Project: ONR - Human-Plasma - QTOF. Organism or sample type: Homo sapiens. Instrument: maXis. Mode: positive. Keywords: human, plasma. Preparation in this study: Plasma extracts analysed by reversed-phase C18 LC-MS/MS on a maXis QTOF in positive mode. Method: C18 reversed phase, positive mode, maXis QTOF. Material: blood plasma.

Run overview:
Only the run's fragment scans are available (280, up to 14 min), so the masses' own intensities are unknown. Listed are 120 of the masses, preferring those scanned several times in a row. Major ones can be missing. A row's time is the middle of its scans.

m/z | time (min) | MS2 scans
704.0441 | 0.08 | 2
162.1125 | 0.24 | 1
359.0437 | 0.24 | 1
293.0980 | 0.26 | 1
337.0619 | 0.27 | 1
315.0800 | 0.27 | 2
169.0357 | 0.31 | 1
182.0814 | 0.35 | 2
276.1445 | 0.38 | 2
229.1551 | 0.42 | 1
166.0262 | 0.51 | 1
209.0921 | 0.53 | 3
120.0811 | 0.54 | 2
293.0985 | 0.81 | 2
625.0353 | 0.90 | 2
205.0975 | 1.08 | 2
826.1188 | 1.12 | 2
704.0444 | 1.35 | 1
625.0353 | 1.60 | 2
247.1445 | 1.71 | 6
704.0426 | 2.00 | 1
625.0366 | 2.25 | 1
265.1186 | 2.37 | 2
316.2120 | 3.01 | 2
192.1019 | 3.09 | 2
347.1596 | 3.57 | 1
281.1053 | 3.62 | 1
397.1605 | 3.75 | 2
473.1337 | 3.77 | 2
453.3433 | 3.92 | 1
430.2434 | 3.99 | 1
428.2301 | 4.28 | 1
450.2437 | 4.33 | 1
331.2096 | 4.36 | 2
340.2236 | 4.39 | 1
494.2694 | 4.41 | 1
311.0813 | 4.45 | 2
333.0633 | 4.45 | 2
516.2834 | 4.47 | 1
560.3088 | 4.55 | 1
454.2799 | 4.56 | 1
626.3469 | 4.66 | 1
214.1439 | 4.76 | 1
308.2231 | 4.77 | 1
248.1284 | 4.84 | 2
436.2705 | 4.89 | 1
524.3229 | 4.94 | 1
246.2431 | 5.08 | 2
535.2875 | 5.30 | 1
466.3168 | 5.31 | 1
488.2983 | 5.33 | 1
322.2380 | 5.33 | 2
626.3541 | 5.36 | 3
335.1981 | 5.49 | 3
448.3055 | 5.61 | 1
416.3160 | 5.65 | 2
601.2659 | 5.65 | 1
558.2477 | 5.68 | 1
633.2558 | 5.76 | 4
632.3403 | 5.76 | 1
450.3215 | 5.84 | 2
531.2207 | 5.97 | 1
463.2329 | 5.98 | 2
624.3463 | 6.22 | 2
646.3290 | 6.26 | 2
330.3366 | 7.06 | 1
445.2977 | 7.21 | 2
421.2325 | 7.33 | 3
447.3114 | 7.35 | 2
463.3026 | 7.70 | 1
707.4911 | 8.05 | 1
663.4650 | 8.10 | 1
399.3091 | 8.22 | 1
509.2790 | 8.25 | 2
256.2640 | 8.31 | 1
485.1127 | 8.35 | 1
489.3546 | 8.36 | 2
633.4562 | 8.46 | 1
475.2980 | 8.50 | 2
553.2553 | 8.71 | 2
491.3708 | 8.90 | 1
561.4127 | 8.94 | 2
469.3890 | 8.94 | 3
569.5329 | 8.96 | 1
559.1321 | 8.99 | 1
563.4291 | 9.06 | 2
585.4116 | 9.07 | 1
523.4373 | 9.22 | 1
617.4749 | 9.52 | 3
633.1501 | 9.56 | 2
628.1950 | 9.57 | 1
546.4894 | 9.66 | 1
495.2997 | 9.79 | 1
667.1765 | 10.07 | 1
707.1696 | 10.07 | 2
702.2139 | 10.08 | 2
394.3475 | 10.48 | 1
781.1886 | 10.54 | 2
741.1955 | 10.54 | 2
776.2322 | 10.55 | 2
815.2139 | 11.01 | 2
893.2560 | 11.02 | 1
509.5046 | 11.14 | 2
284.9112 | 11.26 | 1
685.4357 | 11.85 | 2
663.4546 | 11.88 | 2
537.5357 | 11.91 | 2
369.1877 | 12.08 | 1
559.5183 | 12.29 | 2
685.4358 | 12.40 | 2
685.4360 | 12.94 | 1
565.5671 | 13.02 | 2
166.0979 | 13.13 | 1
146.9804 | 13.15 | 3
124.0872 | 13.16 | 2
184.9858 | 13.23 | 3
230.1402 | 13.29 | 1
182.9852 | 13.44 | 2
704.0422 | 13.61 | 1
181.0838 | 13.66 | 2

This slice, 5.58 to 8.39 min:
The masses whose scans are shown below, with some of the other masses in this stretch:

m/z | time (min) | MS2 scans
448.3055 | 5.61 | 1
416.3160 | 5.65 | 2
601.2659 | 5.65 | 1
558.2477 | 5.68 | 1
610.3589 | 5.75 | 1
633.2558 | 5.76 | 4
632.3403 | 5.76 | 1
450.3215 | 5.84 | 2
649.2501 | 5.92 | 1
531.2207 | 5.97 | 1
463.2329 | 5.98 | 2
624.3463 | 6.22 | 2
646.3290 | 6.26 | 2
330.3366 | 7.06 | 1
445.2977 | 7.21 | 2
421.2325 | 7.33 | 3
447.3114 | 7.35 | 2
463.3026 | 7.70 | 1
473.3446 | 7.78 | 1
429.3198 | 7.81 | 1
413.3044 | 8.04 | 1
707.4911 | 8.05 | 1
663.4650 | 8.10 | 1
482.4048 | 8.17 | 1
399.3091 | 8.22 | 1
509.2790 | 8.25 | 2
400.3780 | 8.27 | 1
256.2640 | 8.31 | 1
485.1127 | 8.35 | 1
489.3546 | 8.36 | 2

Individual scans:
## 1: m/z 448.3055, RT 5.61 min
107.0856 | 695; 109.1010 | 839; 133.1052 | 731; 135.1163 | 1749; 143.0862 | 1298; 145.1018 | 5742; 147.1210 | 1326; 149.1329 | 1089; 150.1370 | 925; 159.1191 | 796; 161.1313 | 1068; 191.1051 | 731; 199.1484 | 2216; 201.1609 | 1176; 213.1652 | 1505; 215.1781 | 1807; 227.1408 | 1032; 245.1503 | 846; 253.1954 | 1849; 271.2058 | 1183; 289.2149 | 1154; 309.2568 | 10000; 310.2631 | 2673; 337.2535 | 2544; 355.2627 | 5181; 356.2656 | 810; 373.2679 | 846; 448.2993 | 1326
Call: The ion is C26H42NO5+. Estimated probability 1.00. Likely class: Steroids and steroid derivatives.
Fragment ions: 355.2627 C24H35O2+ | 337.2535 C24H33O+ | 271.2058 C19H27O+ | 253.1954 C19H25+ | 213.1652 C16H21+ | 199.1484 C15H19+ | 149.1329 C11H17+ | 145.1018 C11H13+ | 143.0862 C11H11+ | 135.1163 C10H15+ | 109.1010 C8H13+ | 107.0856 C8H11+

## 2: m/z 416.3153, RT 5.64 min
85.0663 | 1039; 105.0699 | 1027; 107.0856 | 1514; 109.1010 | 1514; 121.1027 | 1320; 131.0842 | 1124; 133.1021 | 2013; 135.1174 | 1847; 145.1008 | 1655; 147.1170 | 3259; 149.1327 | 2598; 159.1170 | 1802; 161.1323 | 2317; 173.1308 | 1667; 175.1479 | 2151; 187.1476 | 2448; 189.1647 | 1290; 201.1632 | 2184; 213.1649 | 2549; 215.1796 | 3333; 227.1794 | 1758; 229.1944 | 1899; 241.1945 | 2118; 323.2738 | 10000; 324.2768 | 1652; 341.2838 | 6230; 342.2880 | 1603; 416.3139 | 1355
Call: Likely Glycolithocholic acid, CC(CCC(=O)NCC(=O)O)C1CCC2C3CCC4CC(O)CCC4(C)C3CCC12C or a close isomer (C26H43NO4, [M+H-H2O]+). Estimated probability 0.89.
Candidates, with the chance of each: Glycolithocholic acid, CC(CCC(=O)NCC(=O)O)C1CCC2C3CCC4CC(O)CCC4(C)C3CCC12C as [M+H-H2O]+ (0.31) | CC(CCC(=O)NCC(=O)O)C1CCC2C3CCC4CC=CCC4(C)C3CCC12C as [M+H]+ (in silico) (0.03) | something else (0.66)
Fragment ions: 416.3139 precursor | 341.2838 C24H37O+ | 323.2738 C24H35+ | 227.1794 C17H23+ | 215.1796 C16H23+ | 213.1649 C16H21+ | 201.1632 C15H21+ | 189.1647 C14H21+ | 187.1476 C14H19+ | 175.1479 C13H19+ | 161.1323 C12H17+ | 159.1170 C12H15+ | 149.1327 C11H17+ | 147.1170 C11H15+ | 145.1008 C11H13+ | 135.1174 C10H15+ | 133.1021 C10H13+ | 109.1010 C8H13+ | 107.0856 C8H11+ | 105.0699 C8H9+

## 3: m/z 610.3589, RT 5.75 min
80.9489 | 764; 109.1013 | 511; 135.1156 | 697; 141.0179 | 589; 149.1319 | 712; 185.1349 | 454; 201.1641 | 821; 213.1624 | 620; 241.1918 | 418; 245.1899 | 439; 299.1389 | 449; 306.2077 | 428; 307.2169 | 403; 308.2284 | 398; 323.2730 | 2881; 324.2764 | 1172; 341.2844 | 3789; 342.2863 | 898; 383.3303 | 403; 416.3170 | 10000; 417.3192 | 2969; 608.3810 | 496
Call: [M+H]+ of C32H51NO10; a weak lead is CC(CCC(=O)NCC(=O)O)C1CCC2C3CCC4CC(OC5OC(C(=O)O)C(O)C(O)C5O)CCC4(C)C3CCC12C or something close to it. Estimated probability 0.59. Likely class: Steroids and steroid derivatives.
Fragment ions: 416.3170 C26H42NO3+ | 383.3303 C27H43O+ | 341.2844 C24H37O+ | 323.2730 C24H35+ | 306.2077 C18H28NO3+ | 245.1899 C17H25O+ | 201.1641 C15H21+ | 149.1319 C11H17+ | 141.0179 C6H5O4+ | 109.1013 C8H13+

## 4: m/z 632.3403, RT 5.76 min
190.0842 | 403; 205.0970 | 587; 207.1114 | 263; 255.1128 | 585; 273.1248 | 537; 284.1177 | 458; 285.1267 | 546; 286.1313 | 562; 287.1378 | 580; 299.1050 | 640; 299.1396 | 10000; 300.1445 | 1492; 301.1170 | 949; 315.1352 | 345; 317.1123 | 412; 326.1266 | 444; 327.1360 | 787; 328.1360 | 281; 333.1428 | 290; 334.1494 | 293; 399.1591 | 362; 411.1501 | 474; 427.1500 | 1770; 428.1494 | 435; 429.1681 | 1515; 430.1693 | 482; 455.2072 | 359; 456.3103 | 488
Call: Appears at about the same time as scan 3, and the two masses fit one molecule, C32H51NO10, as [M+H]+ there and [M+Na]+ here. That would make the ion C32H51NNaO10+.

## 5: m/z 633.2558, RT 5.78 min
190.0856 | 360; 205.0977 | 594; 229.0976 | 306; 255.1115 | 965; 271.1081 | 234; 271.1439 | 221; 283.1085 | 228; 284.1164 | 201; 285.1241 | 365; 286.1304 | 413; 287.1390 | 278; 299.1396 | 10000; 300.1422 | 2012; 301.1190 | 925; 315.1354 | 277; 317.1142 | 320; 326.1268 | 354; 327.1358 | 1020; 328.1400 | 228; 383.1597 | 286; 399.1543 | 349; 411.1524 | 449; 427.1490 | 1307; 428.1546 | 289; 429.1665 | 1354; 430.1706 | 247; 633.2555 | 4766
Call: Best ion formula, uncertain: C33H37N4O9+. Estimated probability 0.66.
Fragment ions: 633.2555 precursor | 429.1665 C22H25N2O7+ | 411.1524 C17H23N4O8+ | 327.1358 C18H19N2O4+ | 301.1190 C16H17N2O4+ | 299.1396 C17H19N2O3+ | 205.0977 C11H13N2O2+

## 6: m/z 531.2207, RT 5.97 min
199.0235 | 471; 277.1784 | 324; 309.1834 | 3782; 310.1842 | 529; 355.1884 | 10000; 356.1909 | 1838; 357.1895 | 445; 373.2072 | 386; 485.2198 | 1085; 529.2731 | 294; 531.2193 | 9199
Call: Ion C26H36NaO10+, likely [M+Na]+ of C26H36O10; structure open. Estimated probability 0.90.
Fragment ions: 531.2193 precursor | 357.1895 C16H30NaO7+ | 355.1884 C20H28NaO4+ | 309.1834 C19H26NaO2+ | 199.0235 C8H7O6+

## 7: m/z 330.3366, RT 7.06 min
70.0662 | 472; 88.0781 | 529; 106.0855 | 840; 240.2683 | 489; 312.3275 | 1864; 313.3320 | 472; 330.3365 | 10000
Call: The ion is C20H44NO2+. This scan alone may not settle the call. Estimated probability 0.93.
Fragment ions: 330.3365 precursor | 312.3275 C20H42NO+ | 240.2683 C16H34N+ | 106.0855 C4H12NO2+ | 70.0662 C4H8N+

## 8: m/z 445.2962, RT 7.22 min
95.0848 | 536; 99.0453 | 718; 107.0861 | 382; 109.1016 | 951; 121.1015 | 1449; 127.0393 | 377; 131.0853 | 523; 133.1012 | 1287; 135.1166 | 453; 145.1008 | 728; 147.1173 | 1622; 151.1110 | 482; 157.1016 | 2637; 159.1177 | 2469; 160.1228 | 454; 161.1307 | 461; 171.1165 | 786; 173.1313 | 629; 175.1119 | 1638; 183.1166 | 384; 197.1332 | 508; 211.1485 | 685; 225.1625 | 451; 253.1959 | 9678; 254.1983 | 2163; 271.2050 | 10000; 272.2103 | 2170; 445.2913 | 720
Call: Ion C27H41O5+, likely [M+H]+ of C27H40O5; structure open. Estimated probability 0.97.
Fragment ions: 445.2913 precursor | 253.1959 C19H25+ | 211.1485 C16H19+ | 197.1332 C15H17+ | 175.1119 C12H15O+ | 171.1165 C13H15+ | 159.1177 C12H15+ | 157.1016 C12H13+ | 147.1173 C11H15+ | 145.1008 C11H13+ | 135.1166 C10H15+ | 133.1012 C10H13+ | 131.0853 C10H11+ | 121.1015 C9H13+ | 109.1016 C8H13+ | 95.0848 C7H11+

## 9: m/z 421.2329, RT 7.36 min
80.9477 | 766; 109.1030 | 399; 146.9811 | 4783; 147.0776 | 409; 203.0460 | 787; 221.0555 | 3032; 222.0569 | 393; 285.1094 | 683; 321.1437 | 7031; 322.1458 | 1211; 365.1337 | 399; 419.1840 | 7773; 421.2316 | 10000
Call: The ion is C18H39NaO7P+. This scan alone may not settle the call.

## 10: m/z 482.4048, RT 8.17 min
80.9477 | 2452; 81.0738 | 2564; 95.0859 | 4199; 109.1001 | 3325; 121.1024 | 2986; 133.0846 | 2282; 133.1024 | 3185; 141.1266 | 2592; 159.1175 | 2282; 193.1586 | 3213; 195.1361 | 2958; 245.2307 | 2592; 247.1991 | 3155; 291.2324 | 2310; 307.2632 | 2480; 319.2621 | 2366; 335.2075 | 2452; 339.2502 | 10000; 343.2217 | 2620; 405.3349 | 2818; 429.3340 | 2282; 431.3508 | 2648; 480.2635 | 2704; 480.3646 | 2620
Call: Small ions: 159.1175 C12H15+, 95.0859 C7H11+.

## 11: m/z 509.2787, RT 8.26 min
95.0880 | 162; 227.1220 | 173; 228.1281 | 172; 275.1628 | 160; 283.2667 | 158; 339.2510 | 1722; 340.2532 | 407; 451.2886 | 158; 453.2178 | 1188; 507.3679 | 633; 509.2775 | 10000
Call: Best ion formula, uncertain: C29H43NaO4P+. This ion alone may not settle the call.

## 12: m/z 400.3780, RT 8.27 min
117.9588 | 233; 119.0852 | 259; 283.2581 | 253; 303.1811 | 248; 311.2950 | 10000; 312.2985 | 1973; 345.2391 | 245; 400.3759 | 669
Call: Best ion formula, uncertain: C24H50NO3+. Estimated probability 0.86.
Candidates for C24H50NO3 [M]+, with the chance of each: 2-hydroxyethyl-dimethyl-(2-octadecanoyloxyethyl)azanium, CCCCCCCCCCCCCCCCCC(=O)OCC[N+](C)(C)CCO (0.45) | something else (0.55)
Fragment ions: 400.3759 precursor | 311.2950 C20H39O2+

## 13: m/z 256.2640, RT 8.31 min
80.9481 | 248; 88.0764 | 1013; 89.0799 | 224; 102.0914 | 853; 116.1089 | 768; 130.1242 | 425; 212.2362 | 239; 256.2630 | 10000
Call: The ion is C16H34NO+. This scan alone may not settle the call.

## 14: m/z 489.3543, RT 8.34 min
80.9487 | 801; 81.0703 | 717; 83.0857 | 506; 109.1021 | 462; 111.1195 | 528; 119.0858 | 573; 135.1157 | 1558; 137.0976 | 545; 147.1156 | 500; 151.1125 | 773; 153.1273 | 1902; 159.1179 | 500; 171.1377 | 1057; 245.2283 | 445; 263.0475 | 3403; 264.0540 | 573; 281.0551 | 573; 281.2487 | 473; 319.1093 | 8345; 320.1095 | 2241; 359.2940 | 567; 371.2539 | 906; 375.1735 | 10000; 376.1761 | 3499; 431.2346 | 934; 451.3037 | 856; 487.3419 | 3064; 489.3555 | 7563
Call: Small ions: 151.1125 C10H15O+, 119.0858 C9H11+, 83.0857 C6H11+, 81.0703 C6H9+.

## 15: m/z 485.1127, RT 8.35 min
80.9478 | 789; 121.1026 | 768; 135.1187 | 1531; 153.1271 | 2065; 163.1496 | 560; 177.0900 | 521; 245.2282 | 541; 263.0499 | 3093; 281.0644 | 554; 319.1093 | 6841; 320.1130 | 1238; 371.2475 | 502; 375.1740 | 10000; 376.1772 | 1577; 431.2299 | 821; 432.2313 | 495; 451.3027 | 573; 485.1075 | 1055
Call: Best ion formula, uncertain: C23H21F3N2NaO3S+. This ion alone may not settle the call.

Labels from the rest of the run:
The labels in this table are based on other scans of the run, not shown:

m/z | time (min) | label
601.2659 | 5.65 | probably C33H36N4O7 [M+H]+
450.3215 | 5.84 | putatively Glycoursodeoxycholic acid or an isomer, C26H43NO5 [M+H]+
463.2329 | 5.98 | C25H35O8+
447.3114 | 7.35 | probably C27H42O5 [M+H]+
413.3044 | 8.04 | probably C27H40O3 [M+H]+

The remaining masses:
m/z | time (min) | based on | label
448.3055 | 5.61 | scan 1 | C26H42NO5+
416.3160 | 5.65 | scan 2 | likely Glycolithocholic acid or an isomer, C26H43NO4 [M+H-H2O]+
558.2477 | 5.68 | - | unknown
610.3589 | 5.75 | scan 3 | tentatively CC(CCC(=O)NCC(=O)O)C1CCC2C3CCC4CC(OC5OC(C(=O)O)C(O)C(O)C5O)CCC4(C)C3CCC12C or an isomer, C32H51NO10 [M+H]+
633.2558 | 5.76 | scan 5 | tentatively C33H37N4O9+
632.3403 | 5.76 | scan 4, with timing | probably [M+Na]+ of the molecule that gives 610.3589 (C32H51NO10)
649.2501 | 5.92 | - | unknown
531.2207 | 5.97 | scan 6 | probably C26H36O10 [M+Na]+
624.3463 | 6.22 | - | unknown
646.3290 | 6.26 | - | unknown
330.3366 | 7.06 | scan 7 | probably C20H44NO2+
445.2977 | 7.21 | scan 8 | probably C27H40O5 [M+H]+
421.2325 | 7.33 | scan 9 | probably C18H39NaO7P+
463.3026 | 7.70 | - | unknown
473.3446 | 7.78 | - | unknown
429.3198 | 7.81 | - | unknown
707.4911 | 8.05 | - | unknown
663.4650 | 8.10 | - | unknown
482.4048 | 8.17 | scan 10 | unknown
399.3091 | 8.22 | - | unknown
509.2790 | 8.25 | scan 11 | tentatively C29H43NaO4P+
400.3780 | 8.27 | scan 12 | tentatively C24H50NO3+
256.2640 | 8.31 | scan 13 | probably C16H34NO+
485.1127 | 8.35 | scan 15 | tentatively C23H21F3N2NaO3S+
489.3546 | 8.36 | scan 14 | unknown

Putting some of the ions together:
- At 5.75 min, 2 masses probably come from one molecule, tentatively CC(CCC(=O)NCC(=O)O)C1CCC2C3CCC4CC(OC5OC(C(=O)O)C(O)C(O)C5O)CCC4(C)C3CCC12C or an isomer (C32H51NO10): 610.3589 [M+H]+ and 632.3403 [M+Na]+.